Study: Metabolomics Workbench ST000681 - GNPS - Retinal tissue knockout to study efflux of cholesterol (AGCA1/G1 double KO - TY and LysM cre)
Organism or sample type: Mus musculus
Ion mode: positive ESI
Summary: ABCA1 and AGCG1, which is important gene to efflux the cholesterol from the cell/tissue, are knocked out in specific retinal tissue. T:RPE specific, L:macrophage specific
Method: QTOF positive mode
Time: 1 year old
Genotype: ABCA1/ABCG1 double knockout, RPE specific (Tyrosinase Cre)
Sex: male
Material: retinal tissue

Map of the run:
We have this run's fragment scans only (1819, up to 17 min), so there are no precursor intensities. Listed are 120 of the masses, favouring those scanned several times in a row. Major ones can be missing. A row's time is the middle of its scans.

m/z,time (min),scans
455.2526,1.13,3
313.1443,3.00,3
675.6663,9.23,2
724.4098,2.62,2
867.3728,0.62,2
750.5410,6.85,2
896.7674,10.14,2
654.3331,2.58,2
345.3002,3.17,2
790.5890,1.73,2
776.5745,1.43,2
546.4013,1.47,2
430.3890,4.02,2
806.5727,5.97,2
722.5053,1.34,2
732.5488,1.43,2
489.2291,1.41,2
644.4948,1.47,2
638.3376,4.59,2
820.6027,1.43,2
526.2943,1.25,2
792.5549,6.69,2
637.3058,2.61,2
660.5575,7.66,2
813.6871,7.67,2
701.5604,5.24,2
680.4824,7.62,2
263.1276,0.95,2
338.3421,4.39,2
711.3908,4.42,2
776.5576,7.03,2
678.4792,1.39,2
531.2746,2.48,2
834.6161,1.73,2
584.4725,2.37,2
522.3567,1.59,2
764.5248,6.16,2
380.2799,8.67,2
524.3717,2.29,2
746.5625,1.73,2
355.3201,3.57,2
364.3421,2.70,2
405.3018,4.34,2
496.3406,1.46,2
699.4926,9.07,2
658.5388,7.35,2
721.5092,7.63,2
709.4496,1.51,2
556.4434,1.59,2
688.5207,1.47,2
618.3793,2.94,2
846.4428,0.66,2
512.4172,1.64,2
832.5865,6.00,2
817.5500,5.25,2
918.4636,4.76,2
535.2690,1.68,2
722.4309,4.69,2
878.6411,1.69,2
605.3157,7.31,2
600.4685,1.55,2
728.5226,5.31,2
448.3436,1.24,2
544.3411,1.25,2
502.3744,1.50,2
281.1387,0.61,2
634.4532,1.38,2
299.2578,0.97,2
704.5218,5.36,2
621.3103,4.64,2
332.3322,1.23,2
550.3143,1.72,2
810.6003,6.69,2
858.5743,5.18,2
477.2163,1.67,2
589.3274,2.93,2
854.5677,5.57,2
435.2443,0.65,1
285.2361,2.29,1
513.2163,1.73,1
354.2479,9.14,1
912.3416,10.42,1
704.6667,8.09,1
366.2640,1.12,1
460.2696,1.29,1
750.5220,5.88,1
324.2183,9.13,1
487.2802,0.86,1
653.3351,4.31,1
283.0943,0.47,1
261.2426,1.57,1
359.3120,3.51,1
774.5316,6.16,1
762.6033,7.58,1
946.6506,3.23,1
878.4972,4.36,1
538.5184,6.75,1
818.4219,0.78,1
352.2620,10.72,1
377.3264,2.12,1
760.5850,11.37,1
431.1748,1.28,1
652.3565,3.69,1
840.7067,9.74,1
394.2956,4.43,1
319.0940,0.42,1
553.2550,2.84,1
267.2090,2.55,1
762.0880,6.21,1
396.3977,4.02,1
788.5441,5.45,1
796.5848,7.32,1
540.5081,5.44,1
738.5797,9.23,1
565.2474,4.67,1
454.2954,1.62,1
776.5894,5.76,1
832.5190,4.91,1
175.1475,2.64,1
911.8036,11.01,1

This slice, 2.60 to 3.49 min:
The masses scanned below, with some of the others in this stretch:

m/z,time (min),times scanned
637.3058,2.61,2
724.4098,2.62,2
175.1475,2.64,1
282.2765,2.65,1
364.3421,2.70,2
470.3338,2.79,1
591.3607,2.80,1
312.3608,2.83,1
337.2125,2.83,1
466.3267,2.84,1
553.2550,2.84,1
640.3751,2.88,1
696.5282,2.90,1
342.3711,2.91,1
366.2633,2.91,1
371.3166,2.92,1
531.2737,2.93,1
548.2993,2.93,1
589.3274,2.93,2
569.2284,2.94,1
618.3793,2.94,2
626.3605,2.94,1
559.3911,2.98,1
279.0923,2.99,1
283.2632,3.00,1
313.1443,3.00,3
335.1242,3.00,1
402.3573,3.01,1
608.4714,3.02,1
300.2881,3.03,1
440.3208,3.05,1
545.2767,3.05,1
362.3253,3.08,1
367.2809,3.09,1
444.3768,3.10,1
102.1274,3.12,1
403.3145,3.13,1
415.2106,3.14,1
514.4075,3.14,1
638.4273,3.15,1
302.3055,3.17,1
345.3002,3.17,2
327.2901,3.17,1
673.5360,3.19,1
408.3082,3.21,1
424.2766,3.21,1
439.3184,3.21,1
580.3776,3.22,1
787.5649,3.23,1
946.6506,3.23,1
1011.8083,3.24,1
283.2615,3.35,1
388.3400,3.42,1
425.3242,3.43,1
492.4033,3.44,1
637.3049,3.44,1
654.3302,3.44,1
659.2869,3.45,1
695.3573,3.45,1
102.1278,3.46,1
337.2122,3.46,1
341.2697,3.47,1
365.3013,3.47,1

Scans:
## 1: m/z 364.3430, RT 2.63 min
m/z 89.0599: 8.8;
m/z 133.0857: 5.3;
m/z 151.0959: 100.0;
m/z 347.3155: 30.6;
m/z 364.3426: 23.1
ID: Likely 2-[2-(2-tetradecoxyethoxy)ethoxy]ethanol, CCCCCCCCCCCCCCOCCOCCOCCO or a close isomer (C20H42O4, [M+NH4]+). (p = 0.72). Class: Organooxygen compounds.
Annotated peaks:
m/z 151.0959 C6H15O4+
m/z 347.3155 C20H43O4+ (loss of NH3)
m/z 364.3426 C20H46NO4+ precursor

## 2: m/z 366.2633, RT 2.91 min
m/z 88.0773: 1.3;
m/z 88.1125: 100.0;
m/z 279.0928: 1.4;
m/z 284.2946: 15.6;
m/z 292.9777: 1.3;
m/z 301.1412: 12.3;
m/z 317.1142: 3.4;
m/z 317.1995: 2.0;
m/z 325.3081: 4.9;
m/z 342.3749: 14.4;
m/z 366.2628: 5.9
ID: By mass alone: 88.1125 C5H14N+. Formula candidates: C21H36NO4+ 0.31.

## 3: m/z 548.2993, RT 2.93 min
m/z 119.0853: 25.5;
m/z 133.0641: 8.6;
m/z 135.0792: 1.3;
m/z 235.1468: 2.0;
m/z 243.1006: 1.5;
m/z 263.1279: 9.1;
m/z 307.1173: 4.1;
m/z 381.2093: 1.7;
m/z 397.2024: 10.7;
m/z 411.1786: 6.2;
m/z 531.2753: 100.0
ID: Likely formula C33H38O6 ([M+NH4]+, ion C33H42NO6+). (p = 0.90).
Annotated peaks:
m/z 119.0853 C9H11+
m/z 133.0641 C9H9O+
m/z 263.1279 C15H19O4+
m/z 307.1173 C16H19O6+
m/z 397.2024 C24H29O5+
m/z 411.1786 C24H27O6+
m/z 531.2753 C33H39O6+ (loss of NH3)

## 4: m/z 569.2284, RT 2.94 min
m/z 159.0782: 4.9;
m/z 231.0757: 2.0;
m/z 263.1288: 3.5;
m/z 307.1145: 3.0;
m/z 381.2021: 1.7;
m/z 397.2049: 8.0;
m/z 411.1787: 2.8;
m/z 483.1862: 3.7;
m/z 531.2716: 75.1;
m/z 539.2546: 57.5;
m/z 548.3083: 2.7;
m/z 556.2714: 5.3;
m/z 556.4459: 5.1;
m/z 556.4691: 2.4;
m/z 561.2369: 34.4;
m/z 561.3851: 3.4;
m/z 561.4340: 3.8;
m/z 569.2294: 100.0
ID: Appears at about the same time as scan 3, and the two masses fit one molecule, C33H38O6, as [M+NH4]+ there and [M+K]+ here. That would make the ion C33H38KO6+.

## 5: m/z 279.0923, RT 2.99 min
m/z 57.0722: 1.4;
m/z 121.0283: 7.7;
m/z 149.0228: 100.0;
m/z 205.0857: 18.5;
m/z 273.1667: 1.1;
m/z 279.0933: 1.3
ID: Formula candidates: C12H15N4O2S+ 0.15; C10H20N2O3PS+ 0.13.

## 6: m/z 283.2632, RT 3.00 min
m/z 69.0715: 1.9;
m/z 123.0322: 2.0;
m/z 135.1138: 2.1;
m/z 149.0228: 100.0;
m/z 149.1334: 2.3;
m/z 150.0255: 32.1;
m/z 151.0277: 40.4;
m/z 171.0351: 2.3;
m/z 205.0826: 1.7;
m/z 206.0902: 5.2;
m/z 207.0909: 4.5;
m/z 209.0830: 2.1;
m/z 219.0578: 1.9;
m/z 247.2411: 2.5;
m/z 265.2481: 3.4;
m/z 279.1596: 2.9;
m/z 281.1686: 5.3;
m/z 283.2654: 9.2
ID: The ion is C18H35O2+. This scan alone may not settle the call. Much of the strong signal is not assigned to this ion.

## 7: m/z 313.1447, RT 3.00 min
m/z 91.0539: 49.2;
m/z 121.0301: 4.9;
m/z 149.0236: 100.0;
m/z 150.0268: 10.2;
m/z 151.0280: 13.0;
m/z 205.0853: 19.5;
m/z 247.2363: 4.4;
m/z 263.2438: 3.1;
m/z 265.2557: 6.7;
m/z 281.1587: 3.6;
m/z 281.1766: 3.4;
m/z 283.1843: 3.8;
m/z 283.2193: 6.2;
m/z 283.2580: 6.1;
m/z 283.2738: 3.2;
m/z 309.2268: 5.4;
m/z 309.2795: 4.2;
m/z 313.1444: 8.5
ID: Likely Benzyl butyl phthalate, CCCCOC(=O)c1ccccc1C(=O)OCc1ccccc1 or a close isomer (C19H20O4, [M+H]+). (p = 0.74). Class: Benzene and substituted derivatives.
Annotated peaks:
m/z 91.0539 C7H7+
m/z 149.0236 C8H5O3+
m/z 205.0853 C12H13O3+
m/z 313.1444 C19H21O4+ precursor
Structure candidates for C19H20O4 [M+H]+, most likely first:
Benzyl butyl phthalate, CCCCOC(=O)c1ccccc1C(=O)OCc1ccccc1 (0.18)
1-O-butyl 2-O-(3-methylphenyl) benzene-1,2-dicarboxylate, CCCCOC(=O)c1ccccc1C(=O)Oc1cccc(C)c1 (0.06)
1-O-butyl 2-O-(2-methylphenyl) benzene-1,2-dicarboxylate, CCCCOC(=O)c1ccccc1C(=O)Oc1ccccc1C (0.03)
not listed (0.73)

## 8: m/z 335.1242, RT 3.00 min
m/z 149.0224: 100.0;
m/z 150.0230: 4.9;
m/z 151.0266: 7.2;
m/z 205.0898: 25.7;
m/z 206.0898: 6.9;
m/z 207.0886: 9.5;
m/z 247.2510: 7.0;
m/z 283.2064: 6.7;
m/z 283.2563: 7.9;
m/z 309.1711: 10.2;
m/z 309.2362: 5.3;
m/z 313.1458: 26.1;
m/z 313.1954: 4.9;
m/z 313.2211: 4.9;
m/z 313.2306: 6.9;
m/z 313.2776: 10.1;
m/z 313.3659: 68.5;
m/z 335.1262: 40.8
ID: Appears at about the same time as scan 7, and the two masses fit one molecule, C19H20O4, as [M+H]+ there and [M+Na]+ here. The ion is then C19H20NaO4+.

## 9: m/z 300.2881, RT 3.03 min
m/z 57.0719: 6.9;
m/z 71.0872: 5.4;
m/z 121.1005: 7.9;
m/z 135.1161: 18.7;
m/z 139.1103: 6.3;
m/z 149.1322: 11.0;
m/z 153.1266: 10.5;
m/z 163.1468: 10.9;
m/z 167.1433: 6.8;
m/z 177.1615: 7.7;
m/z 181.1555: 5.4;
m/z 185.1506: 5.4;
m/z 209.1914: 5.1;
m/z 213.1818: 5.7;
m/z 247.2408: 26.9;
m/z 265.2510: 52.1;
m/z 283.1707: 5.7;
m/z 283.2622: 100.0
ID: The ion is C18H38NO2+. (p = 1.00).
Annotated peaks:
m/z 121.1005 C9H13+
m/z 135.1161 C10H15+
m/z 149.1322 C11H17+
m/z 153.1266 C10H17O+
m/z 163.1468 C12H19+
m/z 247.2408 C18H31+ (loss of 2 H2O + NH3)
m/z 265.2510 C18H33O+ (loss of H2O + NH3)
m/z 283.2622 C18H35O2+ (loss of NH3)

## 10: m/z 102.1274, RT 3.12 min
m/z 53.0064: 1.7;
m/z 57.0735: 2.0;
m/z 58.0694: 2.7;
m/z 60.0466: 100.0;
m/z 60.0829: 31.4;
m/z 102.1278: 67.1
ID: Tentative composition C6H16N+. Much of the strong signal is not assigned to this ion.

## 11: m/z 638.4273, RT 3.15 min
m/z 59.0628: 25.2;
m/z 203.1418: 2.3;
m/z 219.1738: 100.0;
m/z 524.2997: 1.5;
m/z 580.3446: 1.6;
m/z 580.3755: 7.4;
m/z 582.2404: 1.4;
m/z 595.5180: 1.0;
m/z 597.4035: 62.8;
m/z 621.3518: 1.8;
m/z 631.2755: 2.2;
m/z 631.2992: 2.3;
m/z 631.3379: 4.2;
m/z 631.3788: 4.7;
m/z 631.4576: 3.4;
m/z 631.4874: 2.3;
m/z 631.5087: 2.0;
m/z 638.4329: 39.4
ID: Formula candidates: C35H60NO9+ 0.23.

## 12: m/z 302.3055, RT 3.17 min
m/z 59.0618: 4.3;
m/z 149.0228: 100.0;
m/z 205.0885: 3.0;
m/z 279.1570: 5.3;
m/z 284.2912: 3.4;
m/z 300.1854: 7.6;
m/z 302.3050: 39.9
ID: Tentative composition C18H40NO2+.

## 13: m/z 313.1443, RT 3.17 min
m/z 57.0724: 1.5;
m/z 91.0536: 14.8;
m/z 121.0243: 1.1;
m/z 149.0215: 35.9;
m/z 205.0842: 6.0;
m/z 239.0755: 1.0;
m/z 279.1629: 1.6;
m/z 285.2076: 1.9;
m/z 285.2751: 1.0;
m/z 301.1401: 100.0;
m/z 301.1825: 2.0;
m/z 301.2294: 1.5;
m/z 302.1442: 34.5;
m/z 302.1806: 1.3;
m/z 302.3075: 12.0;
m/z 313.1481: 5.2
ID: The ion is C19H21O4+. This scan alone may not settle the call. Much of the strong signal is not assigned to this ion.

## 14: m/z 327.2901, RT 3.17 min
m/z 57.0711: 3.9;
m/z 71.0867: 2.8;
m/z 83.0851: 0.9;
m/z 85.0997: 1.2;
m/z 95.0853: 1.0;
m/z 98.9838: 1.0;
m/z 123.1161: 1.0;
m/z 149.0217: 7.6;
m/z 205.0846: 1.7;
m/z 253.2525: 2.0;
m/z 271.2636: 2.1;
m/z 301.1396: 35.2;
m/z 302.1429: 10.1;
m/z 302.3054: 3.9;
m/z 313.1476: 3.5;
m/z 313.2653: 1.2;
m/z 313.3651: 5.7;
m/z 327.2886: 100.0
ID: By mass alone: 71.0867 C5H11+, 57.0711 C4H9+.

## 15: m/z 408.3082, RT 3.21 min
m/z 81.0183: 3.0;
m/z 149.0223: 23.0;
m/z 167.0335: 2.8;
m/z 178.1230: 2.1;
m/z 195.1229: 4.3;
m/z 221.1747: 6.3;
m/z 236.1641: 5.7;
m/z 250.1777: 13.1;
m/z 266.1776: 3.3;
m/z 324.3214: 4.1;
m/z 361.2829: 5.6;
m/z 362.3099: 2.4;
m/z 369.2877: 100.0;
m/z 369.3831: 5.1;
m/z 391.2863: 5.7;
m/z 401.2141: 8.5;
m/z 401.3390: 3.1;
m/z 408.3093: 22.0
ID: Formula candidates: C24H42NO4+ 0.18.

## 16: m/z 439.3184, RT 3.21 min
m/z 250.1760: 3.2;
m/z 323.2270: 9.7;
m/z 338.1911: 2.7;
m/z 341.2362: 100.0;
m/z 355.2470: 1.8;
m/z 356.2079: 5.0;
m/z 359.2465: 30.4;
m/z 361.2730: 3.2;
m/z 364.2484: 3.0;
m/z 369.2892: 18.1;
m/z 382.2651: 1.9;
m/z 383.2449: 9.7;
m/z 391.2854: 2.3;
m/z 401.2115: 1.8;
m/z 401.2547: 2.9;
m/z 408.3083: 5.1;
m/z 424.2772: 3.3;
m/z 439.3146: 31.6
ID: Formula candidates: C24H43N2O5+ 0.13.

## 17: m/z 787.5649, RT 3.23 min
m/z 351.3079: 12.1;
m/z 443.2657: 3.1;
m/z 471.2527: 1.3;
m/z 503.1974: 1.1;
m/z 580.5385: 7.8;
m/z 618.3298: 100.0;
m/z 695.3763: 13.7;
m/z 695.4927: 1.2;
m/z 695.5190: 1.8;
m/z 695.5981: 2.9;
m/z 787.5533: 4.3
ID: Tentative composition C47H80O7P+. Much of the strong signal is not assigned to this ion.

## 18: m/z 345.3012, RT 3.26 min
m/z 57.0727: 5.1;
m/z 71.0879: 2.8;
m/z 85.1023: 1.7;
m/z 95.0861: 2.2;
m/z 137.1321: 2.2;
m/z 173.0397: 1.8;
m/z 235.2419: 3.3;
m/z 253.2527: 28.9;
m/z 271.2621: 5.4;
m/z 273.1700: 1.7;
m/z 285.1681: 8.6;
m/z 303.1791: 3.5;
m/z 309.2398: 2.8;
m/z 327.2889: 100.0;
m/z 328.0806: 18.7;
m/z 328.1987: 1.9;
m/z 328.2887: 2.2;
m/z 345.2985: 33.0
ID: Tentatively the lipid MG 17:0 (C20H40O4, [M+H]+). (p = 0.62).
Annotated peaks:
m/z 253.2527 C17H33O+ (loss of C3H8O3)
m/z 271.2621 C17H35O2+ (loss of C3H6O2)
m/z 327.2889 C20H39O3+ (loss of H2O)
m/z 345.2985 C20H41O4+ precursor

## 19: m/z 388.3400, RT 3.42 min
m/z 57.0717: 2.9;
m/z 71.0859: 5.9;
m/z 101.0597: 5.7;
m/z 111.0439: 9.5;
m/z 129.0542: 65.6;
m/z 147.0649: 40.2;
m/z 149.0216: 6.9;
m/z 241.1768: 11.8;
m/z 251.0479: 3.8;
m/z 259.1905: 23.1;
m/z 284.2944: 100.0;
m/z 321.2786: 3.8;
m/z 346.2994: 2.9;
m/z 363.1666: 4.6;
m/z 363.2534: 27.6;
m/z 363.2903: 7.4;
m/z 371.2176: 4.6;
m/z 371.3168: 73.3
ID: The ion is C22H46NO4+. (p = 1.00). Class: Fatty Acyls.
Annotated peaks:
m/z 71.0859 C5H11+
m/z 101.0597 C5H9O2+
m/z 111.0439 C6H7O2+
m/z 129.0542 C6H9O3+
m/z 147.0649 C6H11O4+
m/z 259.1905 C14H27O4+
m/z 284.2944 C18H38NO+
m/z 371.3168 C22H43O4+ (loss of NH3)

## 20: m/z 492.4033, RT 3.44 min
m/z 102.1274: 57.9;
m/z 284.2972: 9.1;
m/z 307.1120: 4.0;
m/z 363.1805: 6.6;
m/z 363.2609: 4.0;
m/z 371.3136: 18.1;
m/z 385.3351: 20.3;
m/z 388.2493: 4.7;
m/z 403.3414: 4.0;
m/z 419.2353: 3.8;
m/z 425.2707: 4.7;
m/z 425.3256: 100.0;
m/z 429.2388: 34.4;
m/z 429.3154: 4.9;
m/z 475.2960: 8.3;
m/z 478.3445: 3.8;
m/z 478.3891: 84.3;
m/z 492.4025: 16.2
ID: Tentative composition C30H54NO4+. This scan alone may not settle the call. (p = 0.60).
Annotated peaks:
m/z 102.1274 C6H16N+
m/z 371.3136 C22H43O4+
m/z 478.3891 C29H52NO4+ (loss of CH2)
m/z 492.4025 C30H54NO4+ precursor

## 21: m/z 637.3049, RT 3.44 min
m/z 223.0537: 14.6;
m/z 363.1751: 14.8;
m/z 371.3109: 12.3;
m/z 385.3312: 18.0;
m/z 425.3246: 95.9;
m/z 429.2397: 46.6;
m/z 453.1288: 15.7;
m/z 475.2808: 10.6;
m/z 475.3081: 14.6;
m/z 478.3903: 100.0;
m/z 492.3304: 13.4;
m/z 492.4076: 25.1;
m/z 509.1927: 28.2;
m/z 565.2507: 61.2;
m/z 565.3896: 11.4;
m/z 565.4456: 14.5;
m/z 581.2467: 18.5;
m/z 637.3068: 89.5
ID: Tentative composition C33H51O8P2+. This ion alone may not settle the call.

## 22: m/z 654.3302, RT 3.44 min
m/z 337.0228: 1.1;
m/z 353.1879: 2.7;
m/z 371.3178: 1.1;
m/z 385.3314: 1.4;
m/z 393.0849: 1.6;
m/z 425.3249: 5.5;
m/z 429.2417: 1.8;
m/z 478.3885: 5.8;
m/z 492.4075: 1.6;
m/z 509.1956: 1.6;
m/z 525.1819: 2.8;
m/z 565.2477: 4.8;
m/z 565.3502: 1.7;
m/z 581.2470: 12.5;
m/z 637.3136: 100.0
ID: Likely formula C33H50O8P2 ([M+NH4]+, ion C33H54NO8P2+). Much of the strong signal is not assigned to this ion.

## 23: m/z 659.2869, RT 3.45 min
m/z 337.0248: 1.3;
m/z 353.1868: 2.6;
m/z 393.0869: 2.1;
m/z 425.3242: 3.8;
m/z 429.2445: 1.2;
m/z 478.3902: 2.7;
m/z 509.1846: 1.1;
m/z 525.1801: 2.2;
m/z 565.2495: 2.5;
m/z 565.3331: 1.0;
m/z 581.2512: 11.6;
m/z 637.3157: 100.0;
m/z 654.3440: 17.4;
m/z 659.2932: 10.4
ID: Elutes with scan 22, and together they fit one molecule, C33H50O8P2, as [M+NH4]+ there and [M+Na]+ here. So this ion is probably C33H50NaO8P2+.

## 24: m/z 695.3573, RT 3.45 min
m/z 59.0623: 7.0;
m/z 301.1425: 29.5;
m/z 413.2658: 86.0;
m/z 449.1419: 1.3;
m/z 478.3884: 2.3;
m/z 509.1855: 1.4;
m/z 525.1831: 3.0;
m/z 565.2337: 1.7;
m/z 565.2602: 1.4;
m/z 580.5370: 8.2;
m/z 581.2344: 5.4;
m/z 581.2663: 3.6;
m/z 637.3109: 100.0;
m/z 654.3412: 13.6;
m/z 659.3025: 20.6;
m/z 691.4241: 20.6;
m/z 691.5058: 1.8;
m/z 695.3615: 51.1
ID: Tentative composition C35H57N2O8P2+. This ion alone may not settle the call.

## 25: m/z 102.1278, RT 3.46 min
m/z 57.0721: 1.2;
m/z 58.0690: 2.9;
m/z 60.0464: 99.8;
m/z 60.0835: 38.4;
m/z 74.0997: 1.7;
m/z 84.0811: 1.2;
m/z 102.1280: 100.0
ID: Tentative composition C6H16N+.

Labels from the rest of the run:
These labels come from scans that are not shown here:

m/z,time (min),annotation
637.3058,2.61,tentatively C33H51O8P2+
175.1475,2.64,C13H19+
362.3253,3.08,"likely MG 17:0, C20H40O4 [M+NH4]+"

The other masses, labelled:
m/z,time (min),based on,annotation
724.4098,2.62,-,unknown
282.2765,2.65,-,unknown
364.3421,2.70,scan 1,"likely 2-[2-(2-tetradecoxyethoxy)ethoxy]ethanol or an isomer, C20H42O4 [M+NH4]+, usually a lab contaminant"
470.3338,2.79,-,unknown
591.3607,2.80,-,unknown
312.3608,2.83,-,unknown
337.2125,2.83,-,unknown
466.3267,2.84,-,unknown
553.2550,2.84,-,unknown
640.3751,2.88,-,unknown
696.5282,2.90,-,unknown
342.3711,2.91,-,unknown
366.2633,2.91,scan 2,unknown
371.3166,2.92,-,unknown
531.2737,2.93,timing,probably [M+H]+ of the molecule that gives 548.2993 (C33H38O6)
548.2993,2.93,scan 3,probably C33H38O6 [M+NH4]+
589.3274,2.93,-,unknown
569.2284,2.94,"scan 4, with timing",probably [M+K]+ of the molecule that gives 548.2993 (C33H38O6)
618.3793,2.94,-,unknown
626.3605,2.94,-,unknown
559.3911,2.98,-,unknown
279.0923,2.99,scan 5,unknown
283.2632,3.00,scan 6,probably C18H35O2+ (the spectrum may be mixed)
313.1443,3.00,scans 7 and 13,"likely Benzyl butyl phthalate or an isomer, C19H20O4 [M+H]+, usually a lab contaminant"
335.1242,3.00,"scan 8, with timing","probably [M+Na]+ of the molecule that gives 313.1443 (likely Benzyl butyl phthalate or an isomer), usually a lab contaminant"
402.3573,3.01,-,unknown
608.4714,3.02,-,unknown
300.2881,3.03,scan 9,C18H38NO2+
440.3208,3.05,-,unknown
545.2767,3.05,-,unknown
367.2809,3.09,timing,probably [M+Na]+ of the molecule that gives 362.3253 (likely MG 17:0)
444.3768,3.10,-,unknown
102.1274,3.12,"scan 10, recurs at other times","tentatively C6H16N+ (the spectrum may be mixed) (perhaps background, or a peak's tail)"
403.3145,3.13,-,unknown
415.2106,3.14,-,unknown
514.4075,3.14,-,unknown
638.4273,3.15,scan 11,unknown
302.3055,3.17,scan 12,tentatively C18H40NO2+
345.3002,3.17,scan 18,"tentatively MG 17:0, C20H40O4 [M+H]+"
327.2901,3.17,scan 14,unknown
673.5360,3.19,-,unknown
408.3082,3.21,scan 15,unknown
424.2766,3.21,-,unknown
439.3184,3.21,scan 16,unknown
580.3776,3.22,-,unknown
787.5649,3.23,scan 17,tentatively C47H80O7P+ (the spectrum may be mixed)
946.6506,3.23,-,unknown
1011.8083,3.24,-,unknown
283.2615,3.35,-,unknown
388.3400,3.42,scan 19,C22H46NO4+
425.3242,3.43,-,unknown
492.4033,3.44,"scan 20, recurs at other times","tentatively C30H54NO4+ (perhaps background, or a peak's tail)"
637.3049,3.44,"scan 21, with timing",probably [M+H]+ of the molecule that gives 654.3302 (C33H50O8P2)
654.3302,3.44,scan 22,probably C33H50O8P2 [M+NH4]+ (the spectrum may be mixed)
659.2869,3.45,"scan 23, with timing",probably [M+Na]+ of the molecule that gives 654.3302 (C33H50O8P2)
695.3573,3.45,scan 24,tentatively C35H57N2O8P2+
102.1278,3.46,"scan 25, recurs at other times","tentatively C6H16N+ (perhaps background, or a peak's tail)"
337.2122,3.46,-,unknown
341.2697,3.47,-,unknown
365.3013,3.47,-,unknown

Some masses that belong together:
- At 2.93 min, 3 masses probably come from one molecule, C33H38O6: 548.2993 [M+NH4]+, 531.2737 [M+H]+ and 569.2284 [M+K]+.
- At 3.00 min, 2 masses probably come from one molecule, likely Benzyl butyl phthalate or an isomer (C19H20O4), usually a lab contaminant: 313.1443 [M+H]+ and 335.1242 [M+Na]+.
- At 3.08 min, 2 masses probably come from one molecule, likely MG 17:0 (C20H40O4): 362.3253 [M+NH4]+ and 367.2809 [M+Na]+.
- At 3.44 min, 3 masses probably come from one molecule, C33H50O8P2: 654.3302 [M+NH4]+, 637.3049 [M+H]+ and 659.2869 [M+Na]+.